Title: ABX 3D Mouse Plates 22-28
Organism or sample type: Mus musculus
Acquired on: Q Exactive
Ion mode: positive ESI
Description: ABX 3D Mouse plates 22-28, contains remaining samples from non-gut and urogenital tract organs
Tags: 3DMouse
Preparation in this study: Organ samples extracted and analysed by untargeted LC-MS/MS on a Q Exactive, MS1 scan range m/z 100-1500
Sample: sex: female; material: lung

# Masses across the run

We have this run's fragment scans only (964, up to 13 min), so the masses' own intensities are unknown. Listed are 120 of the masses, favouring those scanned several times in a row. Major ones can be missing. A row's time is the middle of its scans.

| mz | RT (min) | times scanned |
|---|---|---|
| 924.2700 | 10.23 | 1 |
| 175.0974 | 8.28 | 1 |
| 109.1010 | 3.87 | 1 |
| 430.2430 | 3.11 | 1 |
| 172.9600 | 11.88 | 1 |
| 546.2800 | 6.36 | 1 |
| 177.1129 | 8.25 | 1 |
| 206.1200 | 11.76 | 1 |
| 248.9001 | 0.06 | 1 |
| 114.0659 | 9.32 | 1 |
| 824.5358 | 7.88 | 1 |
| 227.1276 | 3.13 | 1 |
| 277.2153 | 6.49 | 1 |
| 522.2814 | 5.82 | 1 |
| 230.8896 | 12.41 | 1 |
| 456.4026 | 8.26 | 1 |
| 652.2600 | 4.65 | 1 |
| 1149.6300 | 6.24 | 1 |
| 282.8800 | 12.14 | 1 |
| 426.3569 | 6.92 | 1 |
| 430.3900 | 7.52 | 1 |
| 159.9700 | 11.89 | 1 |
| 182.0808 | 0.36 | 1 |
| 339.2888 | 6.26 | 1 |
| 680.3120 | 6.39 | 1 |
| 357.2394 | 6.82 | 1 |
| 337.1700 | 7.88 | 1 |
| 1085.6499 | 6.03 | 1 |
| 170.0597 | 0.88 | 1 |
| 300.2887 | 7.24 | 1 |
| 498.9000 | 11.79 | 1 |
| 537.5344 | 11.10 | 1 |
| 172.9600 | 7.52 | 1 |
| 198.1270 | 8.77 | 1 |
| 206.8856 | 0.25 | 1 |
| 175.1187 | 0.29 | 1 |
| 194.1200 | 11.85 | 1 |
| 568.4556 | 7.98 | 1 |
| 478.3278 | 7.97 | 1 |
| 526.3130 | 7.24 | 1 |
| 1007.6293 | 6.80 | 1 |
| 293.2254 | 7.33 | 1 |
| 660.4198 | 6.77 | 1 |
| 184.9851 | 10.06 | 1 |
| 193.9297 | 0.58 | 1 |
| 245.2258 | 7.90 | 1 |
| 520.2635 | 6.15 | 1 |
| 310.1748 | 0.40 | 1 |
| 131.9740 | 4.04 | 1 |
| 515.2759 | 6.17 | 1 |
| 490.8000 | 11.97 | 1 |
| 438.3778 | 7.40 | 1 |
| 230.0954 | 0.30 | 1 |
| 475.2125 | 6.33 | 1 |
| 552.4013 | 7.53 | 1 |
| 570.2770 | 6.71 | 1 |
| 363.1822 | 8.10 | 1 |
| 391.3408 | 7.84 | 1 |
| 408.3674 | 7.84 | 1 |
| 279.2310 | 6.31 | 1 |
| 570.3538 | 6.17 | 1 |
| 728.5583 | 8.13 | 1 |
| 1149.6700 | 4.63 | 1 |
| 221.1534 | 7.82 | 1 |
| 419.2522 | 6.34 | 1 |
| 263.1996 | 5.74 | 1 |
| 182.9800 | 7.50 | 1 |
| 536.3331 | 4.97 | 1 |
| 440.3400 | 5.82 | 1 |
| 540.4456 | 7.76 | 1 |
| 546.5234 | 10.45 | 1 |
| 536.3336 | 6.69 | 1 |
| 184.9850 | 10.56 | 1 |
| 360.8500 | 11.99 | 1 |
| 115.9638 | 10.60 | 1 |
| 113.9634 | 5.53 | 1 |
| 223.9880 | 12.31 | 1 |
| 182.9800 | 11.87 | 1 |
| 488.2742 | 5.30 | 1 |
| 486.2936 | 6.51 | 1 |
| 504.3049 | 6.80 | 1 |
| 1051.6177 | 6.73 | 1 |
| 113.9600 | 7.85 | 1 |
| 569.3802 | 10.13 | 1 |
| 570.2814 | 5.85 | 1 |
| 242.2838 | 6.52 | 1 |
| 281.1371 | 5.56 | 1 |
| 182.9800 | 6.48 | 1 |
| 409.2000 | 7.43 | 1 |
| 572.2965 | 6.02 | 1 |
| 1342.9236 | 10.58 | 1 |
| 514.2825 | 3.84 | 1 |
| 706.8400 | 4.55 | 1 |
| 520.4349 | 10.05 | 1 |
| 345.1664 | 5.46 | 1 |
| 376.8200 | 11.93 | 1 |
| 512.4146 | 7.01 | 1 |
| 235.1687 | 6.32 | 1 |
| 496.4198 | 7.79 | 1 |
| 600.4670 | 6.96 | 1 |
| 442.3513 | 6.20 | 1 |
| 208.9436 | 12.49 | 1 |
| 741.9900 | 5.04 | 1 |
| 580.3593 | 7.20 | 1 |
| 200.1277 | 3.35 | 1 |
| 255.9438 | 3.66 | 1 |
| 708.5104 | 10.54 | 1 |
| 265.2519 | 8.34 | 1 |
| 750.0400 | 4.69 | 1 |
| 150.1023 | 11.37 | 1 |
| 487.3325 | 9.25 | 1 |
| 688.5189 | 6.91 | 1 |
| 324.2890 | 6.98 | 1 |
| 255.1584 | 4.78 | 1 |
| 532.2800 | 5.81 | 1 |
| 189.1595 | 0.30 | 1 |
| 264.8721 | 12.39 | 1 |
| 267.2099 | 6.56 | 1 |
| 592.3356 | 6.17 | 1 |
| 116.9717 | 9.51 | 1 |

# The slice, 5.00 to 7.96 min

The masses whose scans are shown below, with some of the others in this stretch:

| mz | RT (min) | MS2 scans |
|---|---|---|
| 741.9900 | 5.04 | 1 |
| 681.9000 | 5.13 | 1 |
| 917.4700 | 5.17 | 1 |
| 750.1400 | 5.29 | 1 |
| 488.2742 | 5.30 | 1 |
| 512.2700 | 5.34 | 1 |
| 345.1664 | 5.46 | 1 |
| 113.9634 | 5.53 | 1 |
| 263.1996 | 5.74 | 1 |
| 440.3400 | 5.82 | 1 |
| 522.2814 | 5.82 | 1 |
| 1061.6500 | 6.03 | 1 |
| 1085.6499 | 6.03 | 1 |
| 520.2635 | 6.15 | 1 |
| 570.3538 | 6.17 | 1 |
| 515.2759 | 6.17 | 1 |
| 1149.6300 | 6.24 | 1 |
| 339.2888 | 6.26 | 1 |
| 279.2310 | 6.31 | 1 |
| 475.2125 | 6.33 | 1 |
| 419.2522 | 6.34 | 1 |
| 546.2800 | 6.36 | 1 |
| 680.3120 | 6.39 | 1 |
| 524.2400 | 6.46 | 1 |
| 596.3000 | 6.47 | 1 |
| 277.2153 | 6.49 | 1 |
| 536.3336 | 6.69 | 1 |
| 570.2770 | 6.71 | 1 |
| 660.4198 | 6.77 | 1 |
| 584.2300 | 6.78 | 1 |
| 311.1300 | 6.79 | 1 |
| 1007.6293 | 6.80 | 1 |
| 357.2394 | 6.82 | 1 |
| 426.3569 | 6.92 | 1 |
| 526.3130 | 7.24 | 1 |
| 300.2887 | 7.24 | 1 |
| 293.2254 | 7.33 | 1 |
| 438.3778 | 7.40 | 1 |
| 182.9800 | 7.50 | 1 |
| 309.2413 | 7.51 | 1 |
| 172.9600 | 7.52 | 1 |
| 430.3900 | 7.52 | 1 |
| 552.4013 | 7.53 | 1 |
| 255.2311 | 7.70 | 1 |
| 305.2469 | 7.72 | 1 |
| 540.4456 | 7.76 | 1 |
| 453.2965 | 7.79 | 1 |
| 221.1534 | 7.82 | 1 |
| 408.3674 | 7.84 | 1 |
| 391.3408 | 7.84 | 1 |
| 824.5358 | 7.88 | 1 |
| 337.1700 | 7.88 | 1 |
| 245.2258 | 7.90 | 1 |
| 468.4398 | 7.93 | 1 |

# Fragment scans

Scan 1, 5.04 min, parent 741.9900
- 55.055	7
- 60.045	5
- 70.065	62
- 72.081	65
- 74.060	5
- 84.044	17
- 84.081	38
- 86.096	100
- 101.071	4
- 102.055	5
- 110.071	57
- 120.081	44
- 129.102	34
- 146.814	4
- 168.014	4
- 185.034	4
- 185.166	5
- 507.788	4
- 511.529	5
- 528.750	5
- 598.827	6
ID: Low-mass fragments fit 129.102 C6H13N2O+, 120.081 C8H10N+, 110.071 C5H8N3+, 86.096 C5H12N+, 84.081 C5H10N+, 84.044 C4H6NO+, 72.081 C4H10N+, 70.065 C4H8N+. Often a marker: 120.081 (phenylalanine immonium), 110.071 (histidine immonium), 86.096 (leucine or isoleucine immonium); isomers are possible. No formula scored well. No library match.

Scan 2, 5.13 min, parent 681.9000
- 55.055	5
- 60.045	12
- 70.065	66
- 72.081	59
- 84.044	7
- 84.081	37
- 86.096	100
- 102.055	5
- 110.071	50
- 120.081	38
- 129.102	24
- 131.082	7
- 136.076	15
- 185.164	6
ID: Low-mass fragments fit 136.076 C8H10NO+, 129.102 C6H13N2O+, 120.081 C8H10N+, 110.071 C5H8N3+, 102.055 C4H8NO2+, 86.096 C5H12N+, 84.081 C5H10N+, 84.044 C4H6NO+, 72.081 C4H10N+, 70.065 C4H8N+, 60.045 C2H6NO+, 55.055 C4H7+. Often a marker: 120.081 (phenylalanine immonium), 110.071 (histidine immonium), 86.096 (leucine or isoleucine immonium); isomers are possible. No formula scored well. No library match.

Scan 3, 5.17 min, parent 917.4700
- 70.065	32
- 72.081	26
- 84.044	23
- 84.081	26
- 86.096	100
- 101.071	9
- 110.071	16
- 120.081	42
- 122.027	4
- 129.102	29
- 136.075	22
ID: Low-mass fragments fit 136.075 C8H10NO+, 129.102 C6H13N2O+, 120.081 C8H10N+, 110.071 C5H8N3+, 101.071 C4H9N2O+, 86.096 C5H12N+, 84.081 C5H10N+, 84.044 C4H6NO+, 72.081 C4H10N+, 70.065 C4H8N+. Often a marker: 136.075 (tyrosine immonium), 120.081 (phenylalanine immonium), 110.071 (histidine immonium); isomers are possible. No formula scored well. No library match.

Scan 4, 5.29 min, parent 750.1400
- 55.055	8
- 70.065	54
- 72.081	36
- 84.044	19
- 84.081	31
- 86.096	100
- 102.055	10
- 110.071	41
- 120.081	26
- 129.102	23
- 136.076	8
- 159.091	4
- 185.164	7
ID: Low-mass fragments fit 136.076 C8H10NO+, 129.102 C6H13N2O+, 120.081 C8H10N+, 110.071 C5H8N3+, 102.055 C4H8NO2+, 86.096 C5H12N+, 84.081 C5H10N+, 84.044 C4H6NO+, 72.081 C4H10N+, 70.065 C4H8N+. Often a marker: 120.081 (phenylalanine immonium), 110.071 (histidine immonium), 86.096 (leucine or isoleucine immonium); isomers are possible. No formula scored well. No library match.

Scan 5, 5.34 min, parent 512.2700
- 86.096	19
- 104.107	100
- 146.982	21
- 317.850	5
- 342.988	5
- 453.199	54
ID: Low-mass fragments fit 104.107 C5H14NO+, 86.096 C5H12N+. Often a marker: 104.107 (choline), 86.096 (leucine or isoleucine immonium); isomers are possible. No formula scored well. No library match.

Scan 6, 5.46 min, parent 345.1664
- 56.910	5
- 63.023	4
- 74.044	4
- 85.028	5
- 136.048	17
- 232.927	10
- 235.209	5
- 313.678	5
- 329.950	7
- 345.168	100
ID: Composition C18H26NaO5+; not identified further. This scan alone may not settle the call.

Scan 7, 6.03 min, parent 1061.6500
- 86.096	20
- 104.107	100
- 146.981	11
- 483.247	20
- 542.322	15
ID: Ion formula probably C52H100N2NaO14P2+.
Fragment ions:
- 146.981 C2H5NaO4P+
- 104.107 C5H14NO+
- 86.096 C5H12N+

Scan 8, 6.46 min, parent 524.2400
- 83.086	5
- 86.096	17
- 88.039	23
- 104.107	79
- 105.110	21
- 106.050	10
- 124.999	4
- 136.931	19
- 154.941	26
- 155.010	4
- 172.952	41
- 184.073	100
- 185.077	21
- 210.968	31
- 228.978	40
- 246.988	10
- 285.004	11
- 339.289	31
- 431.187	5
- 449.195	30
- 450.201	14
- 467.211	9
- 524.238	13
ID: Low-mass fragments fit 106.050 C3H8NO3+, 104.107 C5H14NO+, 88.039 C3H6NO2+, 86.096 C5H12N+, 83.086 C6H11+. Often a marker: 104.107 (choline); isomers are possible. No formula scored well. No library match.

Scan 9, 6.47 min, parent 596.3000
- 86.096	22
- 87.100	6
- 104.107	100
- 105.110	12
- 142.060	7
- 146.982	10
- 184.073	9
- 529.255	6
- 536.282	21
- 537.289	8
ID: Low-mass fragments fit 104.107 C5H14NO+, 86.096 C5H12N+. Often a marker: 104.107 (choline); isomers are possible. No formula scored well. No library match.

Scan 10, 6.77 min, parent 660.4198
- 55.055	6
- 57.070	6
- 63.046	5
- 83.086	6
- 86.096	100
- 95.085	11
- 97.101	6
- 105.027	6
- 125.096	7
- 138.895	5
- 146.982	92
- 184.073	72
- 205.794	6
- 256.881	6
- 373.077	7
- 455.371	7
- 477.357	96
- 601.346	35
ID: Losses from the precursor: C3H9N to 601.346. Tentative formulas, best first: C32H64NNaO9P+ 0.64. The first would be C32H64NO9P as [M+Na]+. Assuming C32H64NNaO9P+: fragments: 601.346 C29H55NaO9P+, 477.357 C29H49O5+, 146.982 C2H5NaO4P+, 125.096 C8H13O+, 97.101 C7H13+, 95.085 C7H11+, 86.096 C5H12N+, 83.086 C6H11+, 57.070 C4H9+, 55.055 C4H7+. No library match.

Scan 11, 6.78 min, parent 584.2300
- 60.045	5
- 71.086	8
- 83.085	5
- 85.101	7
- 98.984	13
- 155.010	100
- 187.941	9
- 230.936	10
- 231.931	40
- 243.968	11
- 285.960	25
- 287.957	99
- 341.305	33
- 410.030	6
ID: Low-mass fragments fit 85.101 C6H13+, 83.085 C6H11+, 71.086 C5H11+. No formula scored well. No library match.

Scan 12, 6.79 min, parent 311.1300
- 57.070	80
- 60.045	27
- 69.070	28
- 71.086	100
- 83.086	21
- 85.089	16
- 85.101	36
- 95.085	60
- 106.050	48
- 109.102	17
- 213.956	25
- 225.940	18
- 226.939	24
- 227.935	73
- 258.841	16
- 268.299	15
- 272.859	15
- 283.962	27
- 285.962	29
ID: Low-mass fragments fit 109.102 C8H13+, 106.050 C3H8NO3+, 95.085 C7H11+, 85.101 C6H13+, 83.086 C6H11+, 71.086 C5H11+, 69.070 C5H9+, 60.045 C2H6NO+, 57.070 C4H9+. No formula scored well. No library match.

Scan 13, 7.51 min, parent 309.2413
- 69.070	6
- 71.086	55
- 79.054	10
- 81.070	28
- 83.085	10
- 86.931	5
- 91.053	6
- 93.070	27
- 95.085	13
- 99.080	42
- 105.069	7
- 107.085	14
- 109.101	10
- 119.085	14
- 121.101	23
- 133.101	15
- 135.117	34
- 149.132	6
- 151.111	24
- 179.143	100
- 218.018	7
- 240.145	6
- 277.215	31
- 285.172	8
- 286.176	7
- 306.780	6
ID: Tentatively the lipid FA 18:3;O methyl ester (C19H32O3, [M+H]+).
Fragment ions:
- 277.215 C18H29O2+ (CH4O lost)
- 179.143 C12H19O+
- 151.111 C10H15O+
- 149.132 C11H17+
- 135.117 C10H15+
- 133.101 C10H13+
- 121.101 C9H13+
- 119.085 C9H11+
- 109.101 C8H13+
- 107.085 C8H11+
- 105.069 C8H9+
- 99.080 C6H11O+
- 95.085 C7H11+
- 93.070 C7H9+
- 91.053 C7H7+
- 83.085 C6H11+
- 81.070 C6H9+
- 79.054 C6H7+
- 71.086 C5H11+
- 69.070 C5H9+

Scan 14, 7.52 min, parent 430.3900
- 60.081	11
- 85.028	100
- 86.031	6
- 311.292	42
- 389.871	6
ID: Low-mass fragments fit 85.028 C4H5O2+, 60.081 C3H10N+. Often a marker: 85.028 (the acylcarnitine marker); isomers are possible. No formula scored well. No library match.

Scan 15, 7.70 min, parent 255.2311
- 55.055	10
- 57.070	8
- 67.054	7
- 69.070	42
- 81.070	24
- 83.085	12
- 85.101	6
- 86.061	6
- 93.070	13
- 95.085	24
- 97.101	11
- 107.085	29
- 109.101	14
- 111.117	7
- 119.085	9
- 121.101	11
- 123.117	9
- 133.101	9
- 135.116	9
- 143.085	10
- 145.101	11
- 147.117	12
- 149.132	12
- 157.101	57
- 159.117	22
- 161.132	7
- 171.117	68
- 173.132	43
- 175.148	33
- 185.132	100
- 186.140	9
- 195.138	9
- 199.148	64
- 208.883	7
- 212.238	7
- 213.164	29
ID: Composition C16H31O2+; not identified further. Much of the strong signal is not assigned to this ion.

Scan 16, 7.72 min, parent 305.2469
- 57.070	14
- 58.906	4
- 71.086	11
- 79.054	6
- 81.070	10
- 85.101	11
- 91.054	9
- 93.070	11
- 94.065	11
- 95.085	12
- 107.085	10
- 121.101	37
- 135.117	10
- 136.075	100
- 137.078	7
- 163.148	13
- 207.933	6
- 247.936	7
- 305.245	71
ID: Low-mass fragments fit 163.148 C12H19+, 135.117 C10H15+, 121.101 C9H13+, 107.085 C8H11+, 95.085 C7H11+, 94.065 C6H8N+, 93.070 C7H9+, 91.054 C7H7+, 85.101 C6H13+, 81.070 C6H9+, 79.054 C6H7+, 71.086 C5H11+, 57.070 C4H9+. No formula scored well. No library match.

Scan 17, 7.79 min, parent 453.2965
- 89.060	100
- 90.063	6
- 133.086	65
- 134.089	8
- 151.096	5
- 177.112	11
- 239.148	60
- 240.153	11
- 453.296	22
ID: Ion formula probably C22H46O7P+. This ion alone may not settle the call.
Fragment ions:
- 453.296 C22H46O7P+ (precursor)
- 177.112 C8H17O4+
- 151.096 C6H15O4+
- 133.086 C6H13O3+
- 89.060 C4H9O2+

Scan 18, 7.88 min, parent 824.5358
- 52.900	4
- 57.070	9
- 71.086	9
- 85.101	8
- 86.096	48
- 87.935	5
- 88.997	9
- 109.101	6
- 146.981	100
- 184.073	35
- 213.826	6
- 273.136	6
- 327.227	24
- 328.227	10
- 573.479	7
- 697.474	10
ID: Low-mass fragments fit 109.101 C8H13+, 86.096 C5H12N+, 85.101 C6H13+, 71.086 C5H11+, 57.070 C4H9+. No formula scored well. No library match.

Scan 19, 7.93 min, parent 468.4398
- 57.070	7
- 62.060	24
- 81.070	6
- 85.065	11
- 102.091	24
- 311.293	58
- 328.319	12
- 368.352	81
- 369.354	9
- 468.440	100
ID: [M+H]+ of C29H57NO3; probably CCCCCCCCCCCCCCCCCC(=O)OCCN1C(C)(C)CC(O)CC1(C)C or a near isomer.
Fragment ions:
- 468.440 C29H58NO3+ (precursor)
- 368.352 C23H46NO2+
- 311.293 C20H39O2+
- 102.091 C5H12NO+
- 85.065 C5H9O+
- 81.070 C6H9+
- 62.060 C2H8NO+
- 57.070 C4H9+

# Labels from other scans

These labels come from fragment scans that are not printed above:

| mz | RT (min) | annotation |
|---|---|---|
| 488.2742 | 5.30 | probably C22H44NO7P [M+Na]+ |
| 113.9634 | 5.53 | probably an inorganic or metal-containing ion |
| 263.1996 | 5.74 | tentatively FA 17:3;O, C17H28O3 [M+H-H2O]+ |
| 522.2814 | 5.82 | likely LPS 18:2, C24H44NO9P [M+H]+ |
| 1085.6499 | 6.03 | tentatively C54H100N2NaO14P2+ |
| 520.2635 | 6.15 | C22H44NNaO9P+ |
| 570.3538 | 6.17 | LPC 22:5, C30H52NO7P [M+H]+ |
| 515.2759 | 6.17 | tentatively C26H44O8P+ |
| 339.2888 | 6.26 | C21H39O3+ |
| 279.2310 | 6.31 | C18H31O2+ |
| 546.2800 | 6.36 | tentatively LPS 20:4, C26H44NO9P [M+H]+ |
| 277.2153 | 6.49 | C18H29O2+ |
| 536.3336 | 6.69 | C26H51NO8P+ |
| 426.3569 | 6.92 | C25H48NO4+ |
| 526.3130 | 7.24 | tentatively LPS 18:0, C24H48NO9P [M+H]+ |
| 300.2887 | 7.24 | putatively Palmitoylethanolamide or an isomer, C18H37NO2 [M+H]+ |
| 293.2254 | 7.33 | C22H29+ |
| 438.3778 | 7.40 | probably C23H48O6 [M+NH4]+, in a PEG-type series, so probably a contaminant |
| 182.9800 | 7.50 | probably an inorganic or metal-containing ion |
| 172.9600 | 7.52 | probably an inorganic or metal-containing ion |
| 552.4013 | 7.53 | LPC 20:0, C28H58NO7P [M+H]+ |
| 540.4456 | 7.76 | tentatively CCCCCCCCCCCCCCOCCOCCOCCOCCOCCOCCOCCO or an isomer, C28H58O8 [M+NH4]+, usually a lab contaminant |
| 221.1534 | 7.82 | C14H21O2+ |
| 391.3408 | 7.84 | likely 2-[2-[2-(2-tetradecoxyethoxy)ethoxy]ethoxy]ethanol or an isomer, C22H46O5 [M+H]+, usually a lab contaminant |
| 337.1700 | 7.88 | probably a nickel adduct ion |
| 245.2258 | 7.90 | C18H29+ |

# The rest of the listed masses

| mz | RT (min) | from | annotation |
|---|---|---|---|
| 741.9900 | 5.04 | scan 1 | unassigned |
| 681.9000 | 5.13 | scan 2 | unassigned |
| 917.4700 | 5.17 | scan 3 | unassigned |
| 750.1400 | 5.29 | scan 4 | unassigned |
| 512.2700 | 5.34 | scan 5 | unassigned |
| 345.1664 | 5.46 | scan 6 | probably C18H26NaO5+ |
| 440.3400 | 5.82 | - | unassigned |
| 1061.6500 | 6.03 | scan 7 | tentatively C52H100N2NaO14P2+ |
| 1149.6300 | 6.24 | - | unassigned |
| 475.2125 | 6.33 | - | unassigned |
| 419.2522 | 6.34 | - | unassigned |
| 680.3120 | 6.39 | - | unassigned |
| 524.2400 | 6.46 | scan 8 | unassigned |
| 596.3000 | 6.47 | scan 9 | unassigned |
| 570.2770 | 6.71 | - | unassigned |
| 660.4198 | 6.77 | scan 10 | unassigned |
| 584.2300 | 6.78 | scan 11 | unassigned |
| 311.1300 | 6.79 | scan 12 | unassigned |
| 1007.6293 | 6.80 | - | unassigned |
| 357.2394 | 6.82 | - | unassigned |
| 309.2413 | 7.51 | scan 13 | tentatively FA 18:3;O methyl ester, C19H32O3 [M+H]+ |
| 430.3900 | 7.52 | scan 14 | unassigned |
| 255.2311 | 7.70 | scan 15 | probably C16H31O2+ (the spectrum may be mixed) |
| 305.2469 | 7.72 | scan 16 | unassigned |
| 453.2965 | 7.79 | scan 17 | tentatively C22H46O7P+ |
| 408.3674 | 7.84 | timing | probably [M+NH4]+ of the molecule that gives 391.3408 (C22H46O5), usually a lab contaminant |
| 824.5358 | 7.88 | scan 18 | unassigned |
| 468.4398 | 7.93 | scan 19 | likely CCCCCCCCCCCCCCCCCC(=O)OCCN1C(C)(C)CC(O)CC1(C)C or an isomer, C29H57NO3 [M+H]+, usually a lab contaminant |

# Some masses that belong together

- At 7.84 min, 2 masses probably come from one molecule, likely 2-[2-[2-(2-tetradecoxyethoxy)ethoxy]ethoxy]ethanol or an isomer (C22H46O5), usually a lab contaminant: 391.3408 [M+H]+ and 408.3674 [M+NH4]+.